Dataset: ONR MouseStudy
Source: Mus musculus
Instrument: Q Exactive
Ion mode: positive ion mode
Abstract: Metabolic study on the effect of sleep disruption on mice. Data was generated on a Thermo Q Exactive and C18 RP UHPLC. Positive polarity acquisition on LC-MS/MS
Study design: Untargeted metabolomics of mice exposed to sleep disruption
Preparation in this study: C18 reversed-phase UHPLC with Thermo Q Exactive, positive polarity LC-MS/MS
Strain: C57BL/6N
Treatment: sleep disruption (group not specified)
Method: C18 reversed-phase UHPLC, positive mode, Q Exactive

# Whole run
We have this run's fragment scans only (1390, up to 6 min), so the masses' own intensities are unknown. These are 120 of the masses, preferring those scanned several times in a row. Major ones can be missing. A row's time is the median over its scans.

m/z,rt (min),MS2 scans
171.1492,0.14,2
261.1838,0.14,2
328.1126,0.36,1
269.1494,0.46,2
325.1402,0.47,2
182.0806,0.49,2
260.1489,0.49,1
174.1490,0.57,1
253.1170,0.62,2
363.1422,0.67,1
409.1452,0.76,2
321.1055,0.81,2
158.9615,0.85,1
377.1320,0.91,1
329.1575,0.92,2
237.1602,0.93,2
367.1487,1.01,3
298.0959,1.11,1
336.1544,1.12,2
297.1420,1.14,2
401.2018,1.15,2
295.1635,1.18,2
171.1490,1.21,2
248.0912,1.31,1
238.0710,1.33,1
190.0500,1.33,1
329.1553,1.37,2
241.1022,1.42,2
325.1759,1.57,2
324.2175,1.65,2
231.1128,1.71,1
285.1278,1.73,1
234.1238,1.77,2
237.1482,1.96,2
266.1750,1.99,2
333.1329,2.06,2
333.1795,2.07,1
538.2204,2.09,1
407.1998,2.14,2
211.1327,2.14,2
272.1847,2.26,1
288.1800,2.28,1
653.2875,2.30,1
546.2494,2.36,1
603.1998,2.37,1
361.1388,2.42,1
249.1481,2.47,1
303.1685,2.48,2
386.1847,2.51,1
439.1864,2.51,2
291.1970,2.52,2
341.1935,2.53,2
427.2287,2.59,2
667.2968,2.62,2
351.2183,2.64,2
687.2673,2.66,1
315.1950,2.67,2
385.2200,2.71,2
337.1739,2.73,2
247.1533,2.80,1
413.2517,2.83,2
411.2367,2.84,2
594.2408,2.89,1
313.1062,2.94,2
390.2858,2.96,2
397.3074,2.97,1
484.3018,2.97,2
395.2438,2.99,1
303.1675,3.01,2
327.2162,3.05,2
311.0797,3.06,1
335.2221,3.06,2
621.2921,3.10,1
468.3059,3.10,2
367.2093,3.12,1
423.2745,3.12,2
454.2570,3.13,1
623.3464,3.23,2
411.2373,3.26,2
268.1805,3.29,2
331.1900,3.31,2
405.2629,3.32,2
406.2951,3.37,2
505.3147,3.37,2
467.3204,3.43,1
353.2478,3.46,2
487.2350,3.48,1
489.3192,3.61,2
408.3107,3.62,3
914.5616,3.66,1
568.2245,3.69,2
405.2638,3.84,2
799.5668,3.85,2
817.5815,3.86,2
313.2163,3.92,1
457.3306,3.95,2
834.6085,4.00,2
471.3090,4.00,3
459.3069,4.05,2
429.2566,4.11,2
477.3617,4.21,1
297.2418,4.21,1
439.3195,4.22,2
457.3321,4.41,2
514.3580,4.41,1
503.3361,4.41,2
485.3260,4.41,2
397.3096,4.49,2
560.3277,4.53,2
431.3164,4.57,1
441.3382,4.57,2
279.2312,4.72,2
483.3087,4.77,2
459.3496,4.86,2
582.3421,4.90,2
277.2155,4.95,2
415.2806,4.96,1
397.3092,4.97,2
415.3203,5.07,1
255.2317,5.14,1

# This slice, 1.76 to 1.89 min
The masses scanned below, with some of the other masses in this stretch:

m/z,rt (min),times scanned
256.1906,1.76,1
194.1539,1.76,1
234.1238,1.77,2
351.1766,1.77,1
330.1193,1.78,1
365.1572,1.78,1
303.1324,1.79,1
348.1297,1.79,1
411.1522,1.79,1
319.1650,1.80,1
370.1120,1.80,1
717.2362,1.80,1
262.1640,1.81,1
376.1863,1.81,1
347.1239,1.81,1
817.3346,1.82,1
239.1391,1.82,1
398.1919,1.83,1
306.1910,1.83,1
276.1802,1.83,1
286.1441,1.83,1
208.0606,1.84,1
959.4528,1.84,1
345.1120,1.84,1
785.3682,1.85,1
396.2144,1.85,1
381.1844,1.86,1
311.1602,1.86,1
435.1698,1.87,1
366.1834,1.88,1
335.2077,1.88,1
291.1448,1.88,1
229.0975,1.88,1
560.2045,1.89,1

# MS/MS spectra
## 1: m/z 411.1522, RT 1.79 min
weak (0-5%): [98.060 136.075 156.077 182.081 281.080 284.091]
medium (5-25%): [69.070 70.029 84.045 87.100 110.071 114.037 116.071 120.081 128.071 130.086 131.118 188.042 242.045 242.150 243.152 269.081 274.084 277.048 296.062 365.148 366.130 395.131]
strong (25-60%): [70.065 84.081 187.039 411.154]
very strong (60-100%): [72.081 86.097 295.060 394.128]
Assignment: Ranked ion formulas (unconfirmed): C17H23N4O8+, score 0.60; C14H27N4O8S+, score 0.14. Top candidate: [M+H]+ of C17H22N4O8. If C17H23N4O8+: assigned product ions: 366.130 C16H20N3O7+, 284.091 C16H14NO4+, 242.150 C11H20N3O3+, 187.039 C11H7O3+, 182.081 C9H12NO3+, 156.077 C6H10N3O2+, 136.075 C8H10NO+, 131.118 C6H15N2O+, 130.086 C6H12NO2+, 128.071 C6H10NO2+, 120.081 C8H10N+, 116.071 C5H10NO2+, 110.071 C5H8N3+, 98.060 C5H8NO+, 86.097 C5H12N+, 84.081 C5H10N+, 84.045 C4H6NO+, 72.081 C4H10N+, 70.065 C4H8N+, 70.029 C3H4NO+, 69.070 C5H9+. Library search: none.

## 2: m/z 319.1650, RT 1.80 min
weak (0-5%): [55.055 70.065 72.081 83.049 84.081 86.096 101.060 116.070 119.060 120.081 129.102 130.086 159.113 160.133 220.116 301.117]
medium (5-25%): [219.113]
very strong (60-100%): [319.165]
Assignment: Tentative composition C17H23N2O4+.
Assigned peaks: 319.165 = precursor | 219.113 = C12H15N2O2+ | 160.133 = C8H18NO2+ | 159.113 = C7H15N2O2+ | 129.102 = C6H13N2O+ | 120.081 = C8H10N+ | 119.060 = C7H7N2+ | 116.070 = C5H10NO2+ | 101.060 = C5H9O2+ | 86.096 = C5H12N+ | 84.081 = C5H10N+ | 83.049 = C5H7O+ | 72.081 = C4H10N+ | 70.065 = C4H8N+ | 55.055 = C4H7+
Structure candidates for C17H23N2O4 [M]+, most likely first: O=C(O)CCCCn1c[n+](CCCCC(=O)O)c2ccccc21 (in silico) (0.15) | other (0.85)

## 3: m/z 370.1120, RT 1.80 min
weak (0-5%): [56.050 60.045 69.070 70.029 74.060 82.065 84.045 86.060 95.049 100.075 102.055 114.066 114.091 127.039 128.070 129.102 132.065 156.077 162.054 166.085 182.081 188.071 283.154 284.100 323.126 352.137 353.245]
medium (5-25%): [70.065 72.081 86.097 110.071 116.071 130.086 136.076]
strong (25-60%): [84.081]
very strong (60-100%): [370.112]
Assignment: Tentative composition C15H17N5NaO5+. This ion alone may not settle the call.
Assigned peaks: 370.112 = precursor | 188.071 = C11H10NO2+ | 182.081 = C9H12NO3+ | 166.085 = C9H12NO2+ | 162.054 = C9H8NO2+ | 156.077 = C6H10N3O2+ | 136.076 = C8H10NO+ | 132.065 = C5H10NO3+ | 130.086 = C6H12NO2+ | 129.102 = C6H13N2O+ | 128.070 = C6H10NO2+ | 127.039 = C6H7O3+ | 116.071 = C5H10NO2+ | 114.091 = C6H12NO+ | 114.066 = C4H8N3O+ | 110.071 = C5H8N3+ | 102.055 = C4H8NO2+ | 100.075 = C5H10NO+ | 95.049 = C6H7O+ | 86.097 = C5H12N+ | 86.060 = C4H8NO+ | 84.081 = C5H10N+ | 84.045 = C4H6NO+ | 82.065 = C5H8N+ | 74.060 = C3H8NO+ | 72.081 = C4H10N+ | 70.065 = C4H8N+ | 70.029 = C3H4NO+ | 69.070 = C5H9+ | 60.045 = C2H6NO+ | 56.050 = C3H6N+

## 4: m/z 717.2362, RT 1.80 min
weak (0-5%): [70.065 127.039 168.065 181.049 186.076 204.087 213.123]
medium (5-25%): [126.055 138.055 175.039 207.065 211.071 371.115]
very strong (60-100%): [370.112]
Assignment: Ranked ion formulas (unconfirmed): C27H45N2O18S+, score 0.50. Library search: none.

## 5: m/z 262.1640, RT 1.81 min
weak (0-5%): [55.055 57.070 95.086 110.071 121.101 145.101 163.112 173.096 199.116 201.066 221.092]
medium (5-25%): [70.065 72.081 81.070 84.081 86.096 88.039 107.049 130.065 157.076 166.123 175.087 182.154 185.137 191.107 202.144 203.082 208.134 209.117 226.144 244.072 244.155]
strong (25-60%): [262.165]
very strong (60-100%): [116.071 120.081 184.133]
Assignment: Ion C12H24NO5+, likely [M+H]+ of C12H23NO5; structure open.
Assigned peaks: 262.165 = precursor | 244.155 = C12H22NO4+ loss of H2O | 226.144 = C12H20NO3+ loss of 2 H2O | 209.117 = C12H17O3+ loss of 2 H2O + NH3 | 208.134 = C12H18NO2+ loss of 3 H2O | 202.144 = C10H20NO3+ loss of C2H4O2 | 191.107 = C12H15O2+ | 184.133 = C10H18NO2+ loss of C2H6O3 | 182.154 = C11H20NO+ loss of CH4O4 | 173.096 = C12H13O+ | 166.123 = C10H16NO+ | 145.101 = C11H13+ | 130.065 = C9H8N+ | 120.081 = C8H10N+ | 116.071 = C5H10NO2+ | 107.049 = C7H7O+ | 95.086 = C7H11+ | 88.039 = C3H6NO2+ | 86.096 = C5H12N+ | 84.081 = C5H10N+ | 81.070 = C6H9+ | 72.081 = C4H10N+ | 70.065 = C4H8N+

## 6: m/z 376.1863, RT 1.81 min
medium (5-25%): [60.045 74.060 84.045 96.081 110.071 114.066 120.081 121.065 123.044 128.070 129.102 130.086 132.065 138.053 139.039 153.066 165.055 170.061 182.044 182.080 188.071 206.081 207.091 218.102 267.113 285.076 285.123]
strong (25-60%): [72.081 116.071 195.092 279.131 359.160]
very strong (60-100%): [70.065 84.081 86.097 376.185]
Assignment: Composition C19H26N3O5+; not identified further.
Assigned peaks: 376.185 = precursor | 359.160 = C19H23N2O5+ loss of NH3 | 285.123 = C16H17N2O3+ loss of C3H9NO2 | 267.113 = C16H15N2O2+ | 218.102 = C9H16NO5+ | 206.081 = C11H12NO3+ | 195.092 = C13H11N2+ | 188.071 = C11H10NO2+ | 182.080 = C9H12NO3+ | 182.044 = C8H8NO4+ | 170.061 = C11H8NO+ | 165.055 = C9H9O3+ | 153.066 = C7H9N2O2+ | 139.039 = C7H7O3+ | 132.065 = C5H10NO3+ | 130.086 = C6H12NO2+ | 129.102 = C6H13N2O+ | 128.070 = C6H10NO2+ | 123.044 = C7H7O2+ | 121.065 = C8H9O+ | 120.081 = C8H10N+ | 116.071 = C5H10NO2+ | 114.066 = C4H8N3O+ | 110.071 = C5H8N3+ | 96.081 = C6H10N+ | 86.097 = C5H12N+ | 84.081 = C5H10N+ | 84.045 = C4H6NO+ | 74.060 = C3H8NO+ | 72.081 = C4H10N+ | 70.065 = C4H8N+ | 60.045 = C2H6NO+

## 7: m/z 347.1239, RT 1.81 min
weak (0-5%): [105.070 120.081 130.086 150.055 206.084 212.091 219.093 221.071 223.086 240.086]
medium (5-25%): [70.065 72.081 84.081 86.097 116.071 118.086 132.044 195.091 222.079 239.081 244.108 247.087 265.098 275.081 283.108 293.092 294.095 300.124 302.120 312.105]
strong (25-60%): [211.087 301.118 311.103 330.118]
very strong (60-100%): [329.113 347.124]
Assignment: Tentative composition C17H19N2O6+.
Assigned peaks: 347.124 = precursor | 329.113 = C17H17N2O5+ loss of H2O | 311.103 = C17H15N2O4+ loss of 2 H2O | 301.118 = C16H17N2O4+ loss of CH2O2 | 293.092 = C17H13N2O3+ loss of 3 H2O | 283.108 = C16H15N2O3+ loss of CH2O2 + H2O | 275.081 = C17H11N2O2+ | 265.098 = C16H13N2O2+ | 247.087 = C16H11N2O+ | 244.108 = C15H16O3+• | 239.081 = C14H11N2O2+ | 221.071 = C14H9N2O+ | 211.087 = C13H11N2O+ | 195.091 = C13H11N2+ | 132.044 = C8H6NO+ | 130.086 = C6H12NO2+ | 120.081 = C8H10N+ | 118.086 = C5H12NO2+ | 116.071 = C5H10NO2+ | 105.070 = C8H9+ | 86.097 = C5H12N+ | 84.081 = C5H10N+ | 72.081 = C4H10N+ | 70.065 = C4H8N+
Structure candidates for C17H18N2O6 [M+H]+, most likely first: O=C(O)c1cc2c([nH]c3ccccc32)c(C(O)CC(O)C(O)CO)n1 (in silico) (0.11) | other (0.89)

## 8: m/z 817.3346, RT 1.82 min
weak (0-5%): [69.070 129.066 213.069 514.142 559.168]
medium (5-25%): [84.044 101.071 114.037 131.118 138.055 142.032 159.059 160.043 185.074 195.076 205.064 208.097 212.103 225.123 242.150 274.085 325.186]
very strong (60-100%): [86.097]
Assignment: Fragments with one fitting formula: 138.055 C7H8NO2+, 101.071 C4H9N2O+, 86.097 C5H12N+, 84.044 C4H6NO+. Formula: undetermined. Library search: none.

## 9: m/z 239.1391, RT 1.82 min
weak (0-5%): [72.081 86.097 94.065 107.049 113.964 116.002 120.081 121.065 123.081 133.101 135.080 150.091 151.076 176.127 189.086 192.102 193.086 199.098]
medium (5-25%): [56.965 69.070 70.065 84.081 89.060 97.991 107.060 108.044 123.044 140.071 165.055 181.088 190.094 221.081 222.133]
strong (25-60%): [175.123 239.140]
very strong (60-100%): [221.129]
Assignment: Ion C12H19N2O3+, likely [M+H]+ of C12H18N2O3; structure open.
Assigned peaks: 239.140 = precursor | 221.129 = C12H17N2O2+ loss of H2O | 193.086 = C11H13O3+ loss of CH6N2 | 175.123 = C11H15N2+ loss of CH2O2 + H2O | 165.055 = C9H9O3+ loss of C3H10N2 | 150.091 = C9H12NO+ loss of C3H7NO2 | 140.071 = C7H10NO2+ loss of C5H9NO | 123.044 = C7H7O2+ | 108.044 = C6H6NO+ | 107.060 = C6H7N2+ | 107.049 = C7H7O+ | 86.097 = C5H12N+ | 84.081 = C5H10N+ | 72.081 = C4H10N+ | 70.065 = C4H8N+ | 69.070 = C5H9+

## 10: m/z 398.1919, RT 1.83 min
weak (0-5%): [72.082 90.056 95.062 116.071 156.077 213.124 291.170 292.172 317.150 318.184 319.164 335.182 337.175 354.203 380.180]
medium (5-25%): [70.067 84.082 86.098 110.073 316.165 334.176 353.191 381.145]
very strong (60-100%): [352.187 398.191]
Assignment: Tentative composition C18H28N3O7+.
Assigned peaks: 398.191 = precursor | 352.187 = C17H26N3O5+ loss of CH2O2 | 334.176 = C17H24N3O4+ loss of CH2O2 + H2O | 319.164 = C17H23N2O4+ loss of CH5NO3 | 317.150 = C17H21N2O4+ | 316.165 = C17H22N3O3+ | 213.124 = C10H17N2O3+ | 116.071 = C5H10NO2+

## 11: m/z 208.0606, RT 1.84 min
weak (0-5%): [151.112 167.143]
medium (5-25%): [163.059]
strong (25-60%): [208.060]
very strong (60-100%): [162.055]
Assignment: Ion C10H10NO4+, likely [M+H]+ of C10H9NO4; structure open.
Assigned peaks: 208.060 = precursor | 162.055 = C9H8NO2+ loss of CH2O2

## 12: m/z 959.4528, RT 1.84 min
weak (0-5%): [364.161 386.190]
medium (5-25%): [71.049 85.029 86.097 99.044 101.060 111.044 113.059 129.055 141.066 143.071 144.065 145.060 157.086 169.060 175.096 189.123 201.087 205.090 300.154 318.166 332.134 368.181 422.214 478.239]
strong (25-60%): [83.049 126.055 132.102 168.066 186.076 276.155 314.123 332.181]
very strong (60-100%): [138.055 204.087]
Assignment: Fragments with one fitting formula: 169.060 C7H9N2O3+, 157.086 C8H13O3+, 145.060 C5H9N2O3+, 144.065 C6H10NO3+, 143.071 C7H11O3+, 111.044 C6H7O2+, 86.097 C5H12N+, 85.029 C4H5O2+, 83.049 C5H7O+, 71.049 C4H7O+. Formula: undetermined. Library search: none.

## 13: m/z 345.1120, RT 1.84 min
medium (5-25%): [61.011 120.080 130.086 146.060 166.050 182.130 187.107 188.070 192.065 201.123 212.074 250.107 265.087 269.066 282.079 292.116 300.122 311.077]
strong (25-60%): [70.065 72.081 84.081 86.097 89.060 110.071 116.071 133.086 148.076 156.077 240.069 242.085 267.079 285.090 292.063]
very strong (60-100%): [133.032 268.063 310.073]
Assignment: Tentative composition C14H21N2O6S+.
Assigned peaks: 310.073 = C14H16NO5S+ loss of H2O + NH3 | 292.063 = C14H14NO4S+ loss of 2 H2O + NH3 | 285.090 = C12H17N2O4S+ loss of C2H4O2 | 282.079 = C13H16NO4S+ loss of CH5NO2 | 268.063 = C12H14NO4S+ loss of C2H7NO2 | 267.079 = C12H15N2O3S+ loss of C2H6O3 | 250.107 = C13H16NO4+ loss of CH5NO2S | 242.085 = C11H16NO3S+ | 240.069 = C11H14NO3S+ | 212.074 = C10H14NO2S+ | 201.123 = C9H17N2O3+ | 192.065 = C10H10NO3+ | 188.070 = C11H10NO2+ | 187.107 = C8H15N2O3+ | 166.050 = C8H8NO3+ | 148.076 = C9H10NO+ | 146.060 = C9H8NO+ | 133.032 = C5H9O2S+ | 130.086 = C6H12NO2+ | 120.080 = C8H10N+ | 116.071 = C5H10NO2+ | 89.060 = C4H9O2+ | 86.097 = C5H12N+ | 84.081 = C5H10N+ | 72.081 = C4H10N+ | 70.065 = C4H8N+ | 61.011 = C2H5S+

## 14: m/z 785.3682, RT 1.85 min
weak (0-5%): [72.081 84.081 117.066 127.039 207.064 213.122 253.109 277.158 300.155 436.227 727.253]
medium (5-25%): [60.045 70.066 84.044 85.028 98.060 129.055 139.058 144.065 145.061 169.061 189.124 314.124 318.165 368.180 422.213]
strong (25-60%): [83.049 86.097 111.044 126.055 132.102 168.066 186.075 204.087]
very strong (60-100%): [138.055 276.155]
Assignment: Tentative composition C36H54N6NaO12+. This ion alone may not settle the call.
Assigned peaks: 300.155 = C13H22N3O5+ | 276.155 = C11H22N3O5+ | 189.124 = C8H17N2O3+ | 169.061 = C7H9N2O3+ | 168.066 = C8H10NO3+ | 145.061 = C5H9N2O3+ | 144.065 = C6H10NO3+ | 138.055 = C7H8NO2+ | 132.102 = C6H14NO2+ | 129.055 = C6H9O3+ | 127.039 = C6H7O3+ | 126.055 = C6H8NO2+ | 111.044 = C6H7O2+ | 98.060 = C5H8NO+ | 86.097 = C5H12N+ | 85.028 = C4H5O2+ | 84.081 = C5H10N+ | 84.044 = C4H6NO+ | 83.049 = C5H7O+ | 70.066 = C4H8N+ | 60.045 = C2H6NO+

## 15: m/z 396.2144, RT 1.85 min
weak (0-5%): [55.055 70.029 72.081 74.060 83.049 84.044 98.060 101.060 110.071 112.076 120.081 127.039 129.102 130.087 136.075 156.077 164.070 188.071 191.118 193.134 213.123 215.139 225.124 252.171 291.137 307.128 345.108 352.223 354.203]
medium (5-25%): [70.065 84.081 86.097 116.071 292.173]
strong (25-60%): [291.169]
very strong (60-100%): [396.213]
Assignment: Ion C19H30N3O6+, likely [M+H]+ of C19H29N3O6; structure open.
Assigned peaks: 396.213 = precursor | 352.223 = C18H30N3O4+ loss of CO2 | 307.128 = C15H19N2O5+ loss of C4H11NO | 291.169 = C16H23N2O3+ | 252.171 = C13H22N3O2+ | 225.124 = C11H17N2O3+ | 215.139 = C10H19N2O3+ | 193.134 = C11H17N2O+ | 191.118 = C11H15N2O+ | 188.071 = C11H10NO2+ | 156.077 = C6H10N3O2+ | 136.075 = C8H10NO+ | 130.087 = C6H12NO2+ | 129.102 = C6H13N2O+ | 127.039 = C6H7O3+ | 120.081 = C8H10N+ | 116.071 = C5H10NO2+ | 110.071 = C5H8N3+ | 101.060 = C5H9O2+ | 86.097 = C5H12N+ | 84.081 = C5H10N+ | 84.044 = C4H6NO+ | 74.060 = C3H8NO+ | 72.081 = C4H10N+ | 70.065 = C4H8N+ | 70.029 = C3H4NO+

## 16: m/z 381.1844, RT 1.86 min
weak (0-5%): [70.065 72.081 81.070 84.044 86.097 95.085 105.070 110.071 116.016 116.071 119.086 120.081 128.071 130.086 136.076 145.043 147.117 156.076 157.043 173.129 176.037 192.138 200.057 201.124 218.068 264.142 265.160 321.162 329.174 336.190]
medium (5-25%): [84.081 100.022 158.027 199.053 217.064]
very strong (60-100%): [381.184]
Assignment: Ranked ion formulas (unconfirmed): C19H29N2O4S+, score 0.62. Top candidate: [M+H]+ of C19H28N2O4S. If C19H29N2O4S+: assigned ions: 321.162 C17H25N2O2S+, 264.142 C15H22NOS+, 217.064 C8H13N2O3S+, 192.138 C12H18NO+, 176.037 C6H10NO3S+, 173.129 C8H17N2O2+, 158.027 C6H8NO2S+, 157.043 C6H9N2OS+, 147.117 C11H15+, 145.043 C5H9N2OS+, 130.086 C6H12NO2+, 120.081 C8H10N+, 119.086 C9H11+, 116.071 C5H10NO2+, 116.016 C4H6NOS+, 105.070 C8H9+, 100.022 C4H6NS+, 86.097 C5H12N+, 84.081 C5H10N+, 84.044 C4H6NO+, 81.070 C6H9+, 72.081 C4H10N+, 70.065 C4H8N+. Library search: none.

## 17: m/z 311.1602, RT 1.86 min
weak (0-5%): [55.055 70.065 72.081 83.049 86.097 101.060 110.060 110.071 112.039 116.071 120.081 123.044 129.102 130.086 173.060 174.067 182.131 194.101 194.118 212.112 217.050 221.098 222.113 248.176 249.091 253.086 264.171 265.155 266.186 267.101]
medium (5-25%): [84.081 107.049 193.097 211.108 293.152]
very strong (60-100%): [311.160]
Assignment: Tentative composition C15H23N2O5+.
Assigned peaks: 311.160 = precursor | 265.155 = C14H21N2O3+ loss of CH2O2 | 222.113 = C12H16NO3+ loss of C3H7NO2 | 211.108 = C10H15N2O3+ | 194.118 = C11H16NO2+ | 193.097 = C10H13N2O2+ | 174.067 = C11H10O2+• | 130.086 = C6H12NO2+ | 129.102 = C6H13N2O+ | 123.044 = C7H7O2+ | 120.081 = C8H10N+ | 116.071 = C5H10NO2+ | 112.039 = C5H6NO2+ | 110.060 = C6H8NO+ | 107.049 = C7H7O+ | 101.060 = C5H9O2+ | 86.097 = C5H12N+ | 84.081 = C5H10N+ | 83.049 = C5H7O+ | 72.081 = C4H10N+ | 70.065 = C4H8N+ | 55.055 = C4H7+

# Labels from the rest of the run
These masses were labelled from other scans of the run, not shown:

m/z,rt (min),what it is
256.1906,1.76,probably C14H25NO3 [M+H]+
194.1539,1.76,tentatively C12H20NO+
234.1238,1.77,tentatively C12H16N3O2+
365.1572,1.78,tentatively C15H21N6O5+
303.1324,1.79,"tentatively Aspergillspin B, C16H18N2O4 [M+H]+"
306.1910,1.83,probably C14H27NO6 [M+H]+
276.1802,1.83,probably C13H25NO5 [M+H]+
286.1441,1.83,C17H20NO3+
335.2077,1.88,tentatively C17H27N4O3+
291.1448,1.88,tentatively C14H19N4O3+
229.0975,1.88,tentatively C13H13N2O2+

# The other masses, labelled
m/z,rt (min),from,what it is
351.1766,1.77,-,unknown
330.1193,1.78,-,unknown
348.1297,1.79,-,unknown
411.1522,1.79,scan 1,unknown
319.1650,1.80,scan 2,tentatively C17H23N2O4+
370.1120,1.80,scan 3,tentatively C15H17N5NaO5+
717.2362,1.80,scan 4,unknown
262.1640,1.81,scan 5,probably C12H23NO5 [M+H]+
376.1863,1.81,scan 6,C19H26N3O5+
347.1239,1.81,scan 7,tentatively C17H19N2O6+
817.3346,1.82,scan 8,unknown
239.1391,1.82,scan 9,probably C12H18N2O3 [M+H]+
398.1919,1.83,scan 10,tentatively C18H28N3O7+
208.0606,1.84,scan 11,probably C10H9NO4 [M+H]+
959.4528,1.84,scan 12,unknown
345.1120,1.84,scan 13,tentatively C14H21N2O6S+
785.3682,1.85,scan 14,tentatively C36H54N6NaO12+
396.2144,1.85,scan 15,probably C19H29N3O6 [M+H]+
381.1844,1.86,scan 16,unknown
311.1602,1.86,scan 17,tentatively C15H23N2O5+
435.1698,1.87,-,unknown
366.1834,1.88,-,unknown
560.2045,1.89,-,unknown